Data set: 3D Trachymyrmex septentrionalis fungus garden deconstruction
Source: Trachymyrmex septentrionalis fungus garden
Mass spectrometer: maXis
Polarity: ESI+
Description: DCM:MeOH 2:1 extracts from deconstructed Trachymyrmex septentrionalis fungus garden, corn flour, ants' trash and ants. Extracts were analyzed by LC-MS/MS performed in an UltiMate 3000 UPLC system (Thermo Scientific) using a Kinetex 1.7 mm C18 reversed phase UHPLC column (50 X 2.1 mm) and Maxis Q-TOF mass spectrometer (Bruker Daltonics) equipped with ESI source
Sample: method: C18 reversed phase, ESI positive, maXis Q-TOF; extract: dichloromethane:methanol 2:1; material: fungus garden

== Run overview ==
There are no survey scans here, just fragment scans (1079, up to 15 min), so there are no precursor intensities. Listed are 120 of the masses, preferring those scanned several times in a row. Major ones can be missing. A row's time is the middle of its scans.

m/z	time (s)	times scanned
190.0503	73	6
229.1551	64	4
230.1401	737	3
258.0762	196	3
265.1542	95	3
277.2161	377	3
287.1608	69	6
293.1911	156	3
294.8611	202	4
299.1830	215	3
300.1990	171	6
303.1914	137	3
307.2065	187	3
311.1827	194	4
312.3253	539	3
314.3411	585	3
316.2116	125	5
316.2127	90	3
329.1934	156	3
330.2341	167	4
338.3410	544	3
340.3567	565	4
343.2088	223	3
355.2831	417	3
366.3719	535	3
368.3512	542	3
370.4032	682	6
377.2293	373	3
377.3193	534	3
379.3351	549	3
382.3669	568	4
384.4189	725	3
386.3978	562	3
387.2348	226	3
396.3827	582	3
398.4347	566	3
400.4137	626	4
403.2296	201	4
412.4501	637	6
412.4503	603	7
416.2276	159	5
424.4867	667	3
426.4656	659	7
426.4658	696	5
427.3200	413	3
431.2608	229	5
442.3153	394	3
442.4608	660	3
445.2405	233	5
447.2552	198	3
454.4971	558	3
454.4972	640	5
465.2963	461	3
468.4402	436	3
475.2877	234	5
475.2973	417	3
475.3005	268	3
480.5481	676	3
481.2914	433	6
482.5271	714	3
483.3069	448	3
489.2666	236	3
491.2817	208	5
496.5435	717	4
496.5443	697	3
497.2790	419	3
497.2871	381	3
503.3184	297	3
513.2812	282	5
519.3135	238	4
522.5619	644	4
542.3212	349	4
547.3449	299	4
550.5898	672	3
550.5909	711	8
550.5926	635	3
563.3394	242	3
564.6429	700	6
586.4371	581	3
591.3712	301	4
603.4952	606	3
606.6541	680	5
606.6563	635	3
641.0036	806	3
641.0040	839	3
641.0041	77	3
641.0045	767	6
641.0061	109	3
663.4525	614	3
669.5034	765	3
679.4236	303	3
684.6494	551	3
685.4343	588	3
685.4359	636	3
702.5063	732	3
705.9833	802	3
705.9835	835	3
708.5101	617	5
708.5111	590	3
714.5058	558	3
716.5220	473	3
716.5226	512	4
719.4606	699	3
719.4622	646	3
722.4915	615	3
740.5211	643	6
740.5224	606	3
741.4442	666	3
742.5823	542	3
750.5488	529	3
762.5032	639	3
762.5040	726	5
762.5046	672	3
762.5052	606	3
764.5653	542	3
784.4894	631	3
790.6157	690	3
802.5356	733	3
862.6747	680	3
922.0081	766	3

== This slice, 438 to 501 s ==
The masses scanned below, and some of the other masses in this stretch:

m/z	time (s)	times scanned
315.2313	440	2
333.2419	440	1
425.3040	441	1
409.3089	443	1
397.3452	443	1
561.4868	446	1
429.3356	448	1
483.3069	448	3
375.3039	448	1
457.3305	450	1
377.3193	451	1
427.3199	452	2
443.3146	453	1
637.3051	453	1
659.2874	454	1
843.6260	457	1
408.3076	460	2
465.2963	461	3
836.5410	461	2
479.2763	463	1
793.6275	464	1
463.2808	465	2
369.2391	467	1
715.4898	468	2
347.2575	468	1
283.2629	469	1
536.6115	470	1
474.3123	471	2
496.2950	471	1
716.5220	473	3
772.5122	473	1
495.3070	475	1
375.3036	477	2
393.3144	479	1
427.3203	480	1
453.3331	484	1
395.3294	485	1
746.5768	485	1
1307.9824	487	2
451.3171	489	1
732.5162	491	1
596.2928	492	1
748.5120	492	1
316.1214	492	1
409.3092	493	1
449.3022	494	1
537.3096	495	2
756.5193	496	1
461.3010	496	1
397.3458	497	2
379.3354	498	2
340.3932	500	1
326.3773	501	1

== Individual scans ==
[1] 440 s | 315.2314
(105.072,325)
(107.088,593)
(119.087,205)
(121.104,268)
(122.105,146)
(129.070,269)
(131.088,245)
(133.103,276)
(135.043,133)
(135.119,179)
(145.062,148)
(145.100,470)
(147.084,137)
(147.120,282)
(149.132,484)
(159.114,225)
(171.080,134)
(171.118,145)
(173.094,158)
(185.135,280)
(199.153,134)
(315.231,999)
Ion formula C21H31O2+; adduct and structure open. A better scan would help confirm this. Some main peaks are unassigned, so the spectrum may be mixed.

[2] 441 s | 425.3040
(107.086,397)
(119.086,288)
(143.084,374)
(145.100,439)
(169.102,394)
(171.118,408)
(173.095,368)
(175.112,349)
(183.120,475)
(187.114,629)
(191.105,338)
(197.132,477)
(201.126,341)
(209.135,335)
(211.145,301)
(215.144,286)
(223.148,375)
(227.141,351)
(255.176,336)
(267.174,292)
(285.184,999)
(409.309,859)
Ion formula C28H41O3+; adduct and structure open. A better scan would help confirm this.

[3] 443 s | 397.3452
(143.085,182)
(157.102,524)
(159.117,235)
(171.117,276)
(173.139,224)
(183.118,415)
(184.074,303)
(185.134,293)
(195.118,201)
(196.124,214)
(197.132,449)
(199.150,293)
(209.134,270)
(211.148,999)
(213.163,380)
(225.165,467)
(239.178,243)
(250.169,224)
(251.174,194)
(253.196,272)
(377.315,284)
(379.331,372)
Formula only (level 4): ion C28H45O+; adduct uncertain.
Fragment ions: 143.085 C11H11+; 157.102 C12H13+; 159.117 C12H15+; 171.117 C13H15+; 183.118 C14H15+; 185.134 C14H17+; 195.118 C15H15+; 196.124 C15H16+•; 199.150 C15H19+; 209.134 C16H17+; 211.148 C16H19+; 225.165 C17H21+; 253.196 C19H25+

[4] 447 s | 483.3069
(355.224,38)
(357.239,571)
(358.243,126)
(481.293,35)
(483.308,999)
Ion formula probably C28H44NaO5+.
Fragment ions: 355.224 C21H32NaO3+; 357.239 C21H34NaO3+; 483.308 C28H44NaO5+ precursor
Ranked candidates for C28H44O5 [M+Na]+: Chaxine D, CC(C)C(C)CCC(C)C1CCC2C(=CC(=O)OC3(C)CCC(O)CC3=O)C(=O)CCC21C, p=0.23; not listed, p=0.77

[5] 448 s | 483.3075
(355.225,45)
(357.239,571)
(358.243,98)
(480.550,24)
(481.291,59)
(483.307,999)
Ion formula probably C28H44NaO5+.
Fragment ions: 355.225 C21H32NaO3+; 357.239 C21H34NaO3+; 483.307 C28H44NaO5+ precursor
Ranked candidates for C28H44O5 [M+Na]+: Chaxine D, CC(C)C(C)CCC(C)C1CCC2C(=CC(=O)OC3(C)CCC(O)CC3=O)C(=O)CCC21C, p=0.23; not listed, p=0.77

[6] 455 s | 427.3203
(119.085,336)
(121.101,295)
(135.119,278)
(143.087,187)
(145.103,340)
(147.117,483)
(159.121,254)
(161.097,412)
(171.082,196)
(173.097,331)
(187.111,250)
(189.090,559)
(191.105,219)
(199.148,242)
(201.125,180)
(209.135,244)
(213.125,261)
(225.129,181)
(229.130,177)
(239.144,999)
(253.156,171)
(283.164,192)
Ion formula probably C28H43O3+.
Fragment ions: 119.085 C9H11+; 121.101 C9H13+; 143.087 C11H11+; 145.103 C11H13+; 147.117 C11H15+; 161.097 C11H13O+; 171.082 C12H11O+; 173.097 C12H13O+; 189.090 C12H13O2+; 199.148 C15H19+; 225.129 C16H17O+; 239.144 C17H19O+
Ranked candidates for C28H42O3 [M+H]+: C=C(C)C(C)C=CC(C)C1CCC2C1(C)CCC1C23C=CC2(CC(O)CCC12C)OO3, p=0.18; C=C(C=CC(C)C1CCC2C1(C)CCC1C23C=CC2(CC(O)CCC12C)OO3)C(C)C, p=0.06; not listed, p=0.76

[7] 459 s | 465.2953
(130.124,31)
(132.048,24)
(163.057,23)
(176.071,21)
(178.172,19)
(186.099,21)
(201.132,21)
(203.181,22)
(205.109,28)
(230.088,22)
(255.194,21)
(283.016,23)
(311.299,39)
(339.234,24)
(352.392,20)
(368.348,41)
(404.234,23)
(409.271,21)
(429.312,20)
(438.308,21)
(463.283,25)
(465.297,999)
Ion formula probably C28H42NaO4+. This ion alone may not settle the call.

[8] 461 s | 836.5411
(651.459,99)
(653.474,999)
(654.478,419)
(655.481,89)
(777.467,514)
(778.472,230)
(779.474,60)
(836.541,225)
Likely formula C44H80NO10P ([M+Na]+, ion C44H80NNaO10P+).
Fragment ions: 777.467 C41H71NaO10P+ (C3H9N lost); 836.541 C44H80NNaO10P+ precursor

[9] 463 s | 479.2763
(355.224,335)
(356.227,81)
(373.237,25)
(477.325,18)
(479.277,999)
Ion formula probably C28H40NaO5+.
Fragment ions: 355.224 C21H32NaO3+; 479.277 C28H40NaO5+ precursor

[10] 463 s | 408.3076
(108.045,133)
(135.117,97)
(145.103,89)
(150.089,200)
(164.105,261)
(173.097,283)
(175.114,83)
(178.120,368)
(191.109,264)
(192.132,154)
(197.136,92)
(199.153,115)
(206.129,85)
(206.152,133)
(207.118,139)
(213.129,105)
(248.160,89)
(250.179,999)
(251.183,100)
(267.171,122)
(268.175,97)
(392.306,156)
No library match. Candidate ion formulas, none certain: C24H42NO4+ 0.10. Small ions: 145.103 C11H13+, 135.117 C10H15+.

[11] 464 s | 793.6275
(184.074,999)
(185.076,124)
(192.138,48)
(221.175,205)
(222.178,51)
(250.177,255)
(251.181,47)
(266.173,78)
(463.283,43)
A weak lead: SM 41:5;O2, C46H85N2O6P, [M+H]+.
Fragment ions: 184.074 C5H15NO4P+; 192.138 C12H18NO+

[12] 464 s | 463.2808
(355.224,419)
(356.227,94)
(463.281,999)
Likely formula C28H40O4 ([M+Na]+, ion C28H40NaO4+).
Fragment ions: 355.224 C21H32NaO3+; 463.281 C28H40NaO4+ precursor
Ranked candidates for C28H40O4 [M+Na]+: Jiangxienone, CC(C)C(C)C=CC(C)C1CCC2C(=CC(=O)OC3(C)CCC=CC3=O)C(=O)CCC21C, p=0.48; not listed, p=0.52

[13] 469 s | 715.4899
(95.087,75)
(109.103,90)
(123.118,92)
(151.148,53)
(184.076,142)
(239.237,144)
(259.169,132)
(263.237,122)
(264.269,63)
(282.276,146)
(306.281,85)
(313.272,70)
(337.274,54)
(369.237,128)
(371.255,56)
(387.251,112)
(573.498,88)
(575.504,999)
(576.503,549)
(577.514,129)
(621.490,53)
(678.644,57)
Ion formula C44H68NaO6+; adduct and structure open. This ion alone may not settle the call. Some main peaks are unassigned, so the spectrum may be mixed.

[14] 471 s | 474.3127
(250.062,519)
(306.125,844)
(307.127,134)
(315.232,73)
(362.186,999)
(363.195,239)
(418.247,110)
Ion formula probably C28H45NO3P+.
Fragment ions: 250.062 C12H13NO3P+; 306.125 C16H21NO3P+; 363.195 C20H30NO3P+•
Ranked candidates for C28H44NO3P [M+H]+: CC(C)(C)c1ccc(OP(N)(=O)Oc2ccc(C(C)(C)C)cc2C(C)(C)C)c(C(C)(C)C)c1 (in silico), p=0.18; not listed, p=0.82

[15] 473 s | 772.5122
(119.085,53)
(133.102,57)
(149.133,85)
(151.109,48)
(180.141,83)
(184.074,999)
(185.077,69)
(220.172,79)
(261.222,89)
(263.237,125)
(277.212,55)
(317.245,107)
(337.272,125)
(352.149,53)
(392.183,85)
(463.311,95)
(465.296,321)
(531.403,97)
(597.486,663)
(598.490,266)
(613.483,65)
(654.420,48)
Likely the lipid PS 35:3 (C41H74NO10P, [M+H]+).
Fragment ions: 133.102 C10H13+; 149.133 C11H17+; 184.074 C5H15NO4P+; 220.172 C14H22NO+; 261.222 C18H29O+; 263.237 C18H31O+; 465.296 C23H46O7P+; 531.403 C33H55O5+

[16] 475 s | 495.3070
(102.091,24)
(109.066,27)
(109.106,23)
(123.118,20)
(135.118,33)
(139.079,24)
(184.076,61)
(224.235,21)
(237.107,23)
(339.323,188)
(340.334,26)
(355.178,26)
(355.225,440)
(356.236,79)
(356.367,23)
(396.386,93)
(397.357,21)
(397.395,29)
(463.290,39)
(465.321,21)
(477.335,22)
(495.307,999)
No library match. No confident formula. Small ions: 135.118 C10H15+, 109.066 C7H9O+.

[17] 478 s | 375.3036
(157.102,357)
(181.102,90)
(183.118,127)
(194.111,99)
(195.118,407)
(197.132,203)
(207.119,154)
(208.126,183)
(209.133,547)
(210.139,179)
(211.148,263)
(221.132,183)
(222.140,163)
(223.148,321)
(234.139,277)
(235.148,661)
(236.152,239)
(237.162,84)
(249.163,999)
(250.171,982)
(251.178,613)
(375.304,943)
Ion formula probably C28H39+. May be an in-source fragment.
Fragment ions: 157.102 C12H13+; 181.102 C14H13+; 183.118 C14H15+; 195.118 C15H15+; 197.132 C15H17+; 207.119 C16H15+; 208.126 C16H16+•; 209.133 C16H17+; 211.148 C16H19+; 221.132 C17H17+; 222.140 C17H18+•; 223.148 C17H19+; 235.148 C18H19+; 249.163 C19H21+; 250.171 C19H22+•; 375.304 C28H39+ precursor

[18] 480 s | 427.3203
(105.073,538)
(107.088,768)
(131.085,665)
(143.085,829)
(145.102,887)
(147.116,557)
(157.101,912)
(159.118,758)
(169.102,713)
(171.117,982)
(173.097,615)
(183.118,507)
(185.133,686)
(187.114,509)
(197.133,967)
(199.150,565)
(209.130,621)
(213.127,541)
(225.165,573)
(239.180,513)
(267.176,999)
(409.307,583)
Ion formula C28H43O3+; adduct and structure open.
Fragment ions: 131.085 C10H11+; 145.102 C11H13+; 147.116 C11H15+; 159.118 C12H15+; 169.102 C13H13+; 171.117 C13H15+; 173.097 C12H13O+; 183.118 C14H15+; 185.133 C14H17+; 187.114 C13H15O+; 197.133 C15H17+; 199.150 C15H19+; 213.127 C15H17O+; 225.165 C17H21+; 239.180 C18H23+; 267.176 C19H23O+

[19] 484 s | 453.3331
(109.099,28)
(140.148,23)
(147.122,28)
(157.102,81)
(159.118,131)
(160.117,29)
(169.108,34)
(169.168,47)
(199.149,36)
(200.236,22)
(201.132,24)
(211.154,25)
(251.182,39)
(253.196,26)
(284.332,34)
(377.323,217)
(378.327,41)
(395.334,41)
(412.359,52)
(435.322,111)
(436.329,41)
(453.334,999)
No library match. Candidate ion formulas, none certain: C28H46NaO3+ 0.08. Small ions: 159.118 C12H15+, 157.102 C12H13+.

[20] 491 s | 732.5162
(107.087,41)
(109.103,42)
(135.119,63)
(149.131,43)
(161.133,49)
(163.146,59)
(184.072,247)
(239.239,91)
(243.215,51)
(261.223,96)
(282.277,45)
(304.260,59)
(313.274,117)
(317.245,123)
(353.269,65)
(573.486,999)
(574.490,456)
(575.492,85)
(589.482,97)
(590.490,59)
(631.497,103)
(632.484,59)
Ion formula probably C39H75NO9P+.

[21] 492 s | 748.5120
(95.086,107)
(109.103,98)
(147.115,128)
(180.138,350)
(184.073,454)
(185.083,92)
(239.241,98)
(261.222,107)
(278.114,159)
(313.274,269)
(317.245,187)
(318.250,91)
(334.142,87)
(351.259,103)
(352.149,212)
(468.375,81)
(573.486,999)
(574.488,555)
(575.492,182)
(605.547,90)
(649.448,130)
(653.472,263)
Ion formula probably C39H75NO10P+.
Fragment ions: 95.086 C7H11+; 180.138 C11H18NO+; 184.073 C5H15NO4P+; 261.222 C18H29O+; 313.274 C19H37O3+; 334.142 C14H25NO6P+; 573.486 C37H65O4+; 574.488 C36H64NO4+; 649.448 C34H66O9P+ (C5H9NO lost)

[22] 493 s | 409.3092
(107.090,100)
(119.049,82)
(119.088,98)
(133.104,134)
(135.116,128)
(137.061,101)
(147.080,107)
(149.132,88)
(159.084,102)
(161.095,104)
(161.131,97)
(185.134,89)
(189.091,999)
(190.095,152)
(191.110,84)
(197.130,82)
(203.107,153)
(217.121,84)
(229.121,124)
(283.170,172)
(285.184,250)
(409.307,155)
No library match. Candidate ion formulas, none certain: C20H45N2O4S+ 0.08.

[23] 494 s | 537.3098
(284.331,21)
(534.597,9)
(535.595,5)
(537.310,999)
Ion formula probably C31H47NaO4P+. This ion alone may not settle the call.

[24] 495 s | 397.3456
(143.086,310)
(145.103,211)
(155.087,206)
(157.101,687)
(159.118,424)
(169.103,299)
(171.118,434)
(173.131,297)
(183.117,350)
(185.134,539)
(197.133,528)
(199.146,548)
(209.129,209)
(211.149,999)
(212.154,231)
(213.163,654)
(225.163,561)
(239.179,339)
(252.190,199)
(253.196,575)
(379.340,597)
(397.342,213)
Ion formula C28H45O+; adduct and structure open.
Fragment ions: 143.086 C11H11+; 157.101 C12H13+; 159.118 C12H15+; 171.118 C13H15+; 183.117 C14H15+; 185.134 C14H17+; 197.133 C15H17+; 211.149 C16H19+; 225.163 C17H21+; 239.179 C18H23+; 252.190 C19H24+•; 253.196 C19H25+; 379.340 C28H43+ (H2O lost)

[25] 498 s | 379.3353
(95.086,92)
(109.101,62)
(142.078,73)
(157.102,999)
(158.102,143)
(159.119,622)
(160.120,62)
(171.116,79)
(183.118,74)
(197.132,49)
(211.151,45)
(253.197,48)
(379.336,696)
Ion formula probably C28H43+.
Fragment ions: 95.086 C7H11+; 109.101 C8H13+; 157.102 C12H13+; 171.116 C13H15+; 183.118 C14H15+; 197.132 C15H17+; 253.197 C19H25+; 379.336 C28H43+ precursor
Ranked candidates: Cc1c2c(cc3c1CCC1(C)C3CCC1C(C)CCC(C)C(C)C)CC(O)CC2 as [M+H-H2O]+, p=0.07; Cc1c2c(cc3c1CCC1(C)C3CCC1C(C)CCC(C)C(C)C)CCC=C2 as [M+H]+, p=0.06; not listed, p=0.87

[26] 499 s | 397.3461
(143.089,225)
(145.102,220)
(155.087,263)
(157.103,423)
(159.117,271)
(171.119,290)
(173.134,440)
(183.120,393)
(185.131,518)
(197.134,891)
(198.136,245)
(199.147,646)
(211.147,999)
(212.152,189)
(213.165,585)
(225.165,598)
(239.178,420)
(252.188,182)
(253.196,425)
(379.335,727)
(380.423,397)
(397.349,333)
Ion formula C28H45O+; adduct and structure open.

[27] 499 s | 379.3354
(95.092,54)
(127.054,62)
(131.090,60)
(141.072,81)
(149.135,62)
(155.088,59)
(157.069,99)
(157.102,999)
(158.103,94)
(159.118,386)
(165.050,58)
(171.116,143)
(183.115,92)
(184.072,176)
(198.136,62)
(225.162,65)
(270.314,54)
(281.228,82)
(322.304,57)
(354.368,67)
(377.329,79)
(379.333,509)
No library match. Candidate ion formulas, none certain: C28H43+ 0.46. Small ions: 159.118 C12H15+, 157.102 C12H13+, 127.054 C10H7+.

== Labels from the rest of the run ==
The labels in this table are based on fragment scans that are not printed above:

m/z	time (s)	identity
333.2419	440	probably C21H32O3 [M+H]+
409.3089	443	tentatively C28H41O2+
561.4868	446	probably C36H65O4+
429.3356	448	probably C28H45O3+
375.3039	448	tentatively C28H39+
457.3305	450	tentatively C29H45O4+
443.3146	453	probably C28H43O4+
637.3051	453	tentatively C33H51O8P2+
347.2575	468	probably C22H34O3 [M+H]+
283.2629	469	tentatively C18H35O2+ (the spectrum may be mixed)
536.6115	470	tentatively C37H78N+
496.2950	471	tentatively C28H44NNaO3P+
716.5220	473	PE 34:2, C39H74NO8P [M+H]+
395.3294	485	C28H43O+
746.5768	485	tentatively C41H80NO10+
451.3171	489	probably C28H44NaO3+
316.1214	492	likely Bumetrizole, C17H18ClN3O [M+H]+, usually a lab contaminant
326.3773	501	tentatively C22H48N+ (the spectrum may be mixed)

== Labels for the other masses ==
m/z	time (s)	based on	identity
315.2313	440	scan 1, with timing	probably [M+H-H2O]+ of the molecule that gives 333.2419 (C21H32O3)
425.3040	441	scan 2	probably C28H41O3+
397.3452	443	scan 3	C28H45O+
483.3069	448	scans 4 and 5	tentatively C28H44NaO5+
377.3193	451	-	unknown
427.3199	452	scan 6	tentatively C28H43O3+
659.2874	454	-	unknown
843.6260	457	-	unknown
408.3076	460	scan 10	unknown
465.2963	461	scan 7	tentatively C28H42NaO4+
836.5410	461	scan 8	probably C44H80NO10P [M+Na]+
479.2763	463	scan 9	tentatively C28H40NaO5+
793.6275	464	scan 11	tentatively SM 41:5;O2, C46H85N2O6P [M+H]+
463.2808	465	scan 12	probably C28H40O4 [M+Na]+
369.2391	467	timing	probably [M+Na]+ of the molecule that gives 347.2575 (C22H34O3)
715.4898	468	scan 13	probably C44H68NaO6+ (the spectrum may be mixed)
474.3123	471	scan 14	tentatively C28H45NO3P+
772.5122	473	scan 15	likely PS 35:3, C41H74NO10P [M+H]+
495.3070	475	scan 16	unknown
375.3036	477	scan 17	tentatively C28H39+
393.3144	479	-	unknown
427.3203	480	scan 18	C28H43O3+
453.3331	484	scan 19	unknown
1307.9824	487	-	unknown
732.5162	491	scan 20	tentatively C39H75NO9P+
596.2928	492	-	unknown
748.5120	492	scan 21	tentatively C39H75NO10P+
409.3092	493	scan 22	unknown
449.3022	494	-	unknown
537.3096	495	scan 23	tentatively C31H47NaO4P+
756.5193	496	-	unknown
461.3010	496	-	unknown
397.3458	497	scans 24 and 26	C28H45O+
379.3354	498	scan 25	tentatively C28H43+
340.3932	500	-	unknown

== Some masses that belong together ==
- At 440 s, 2 masses probably come from one molecule, C21H32O3: 333.2419 [M+H]+ and 315.2313 [M+H-H2O]+.
- At 468 s, 2 masses probably come from one molecule, C22H34O3: 347.2575 [M+H]+ and 369.2391 [M+Na]+.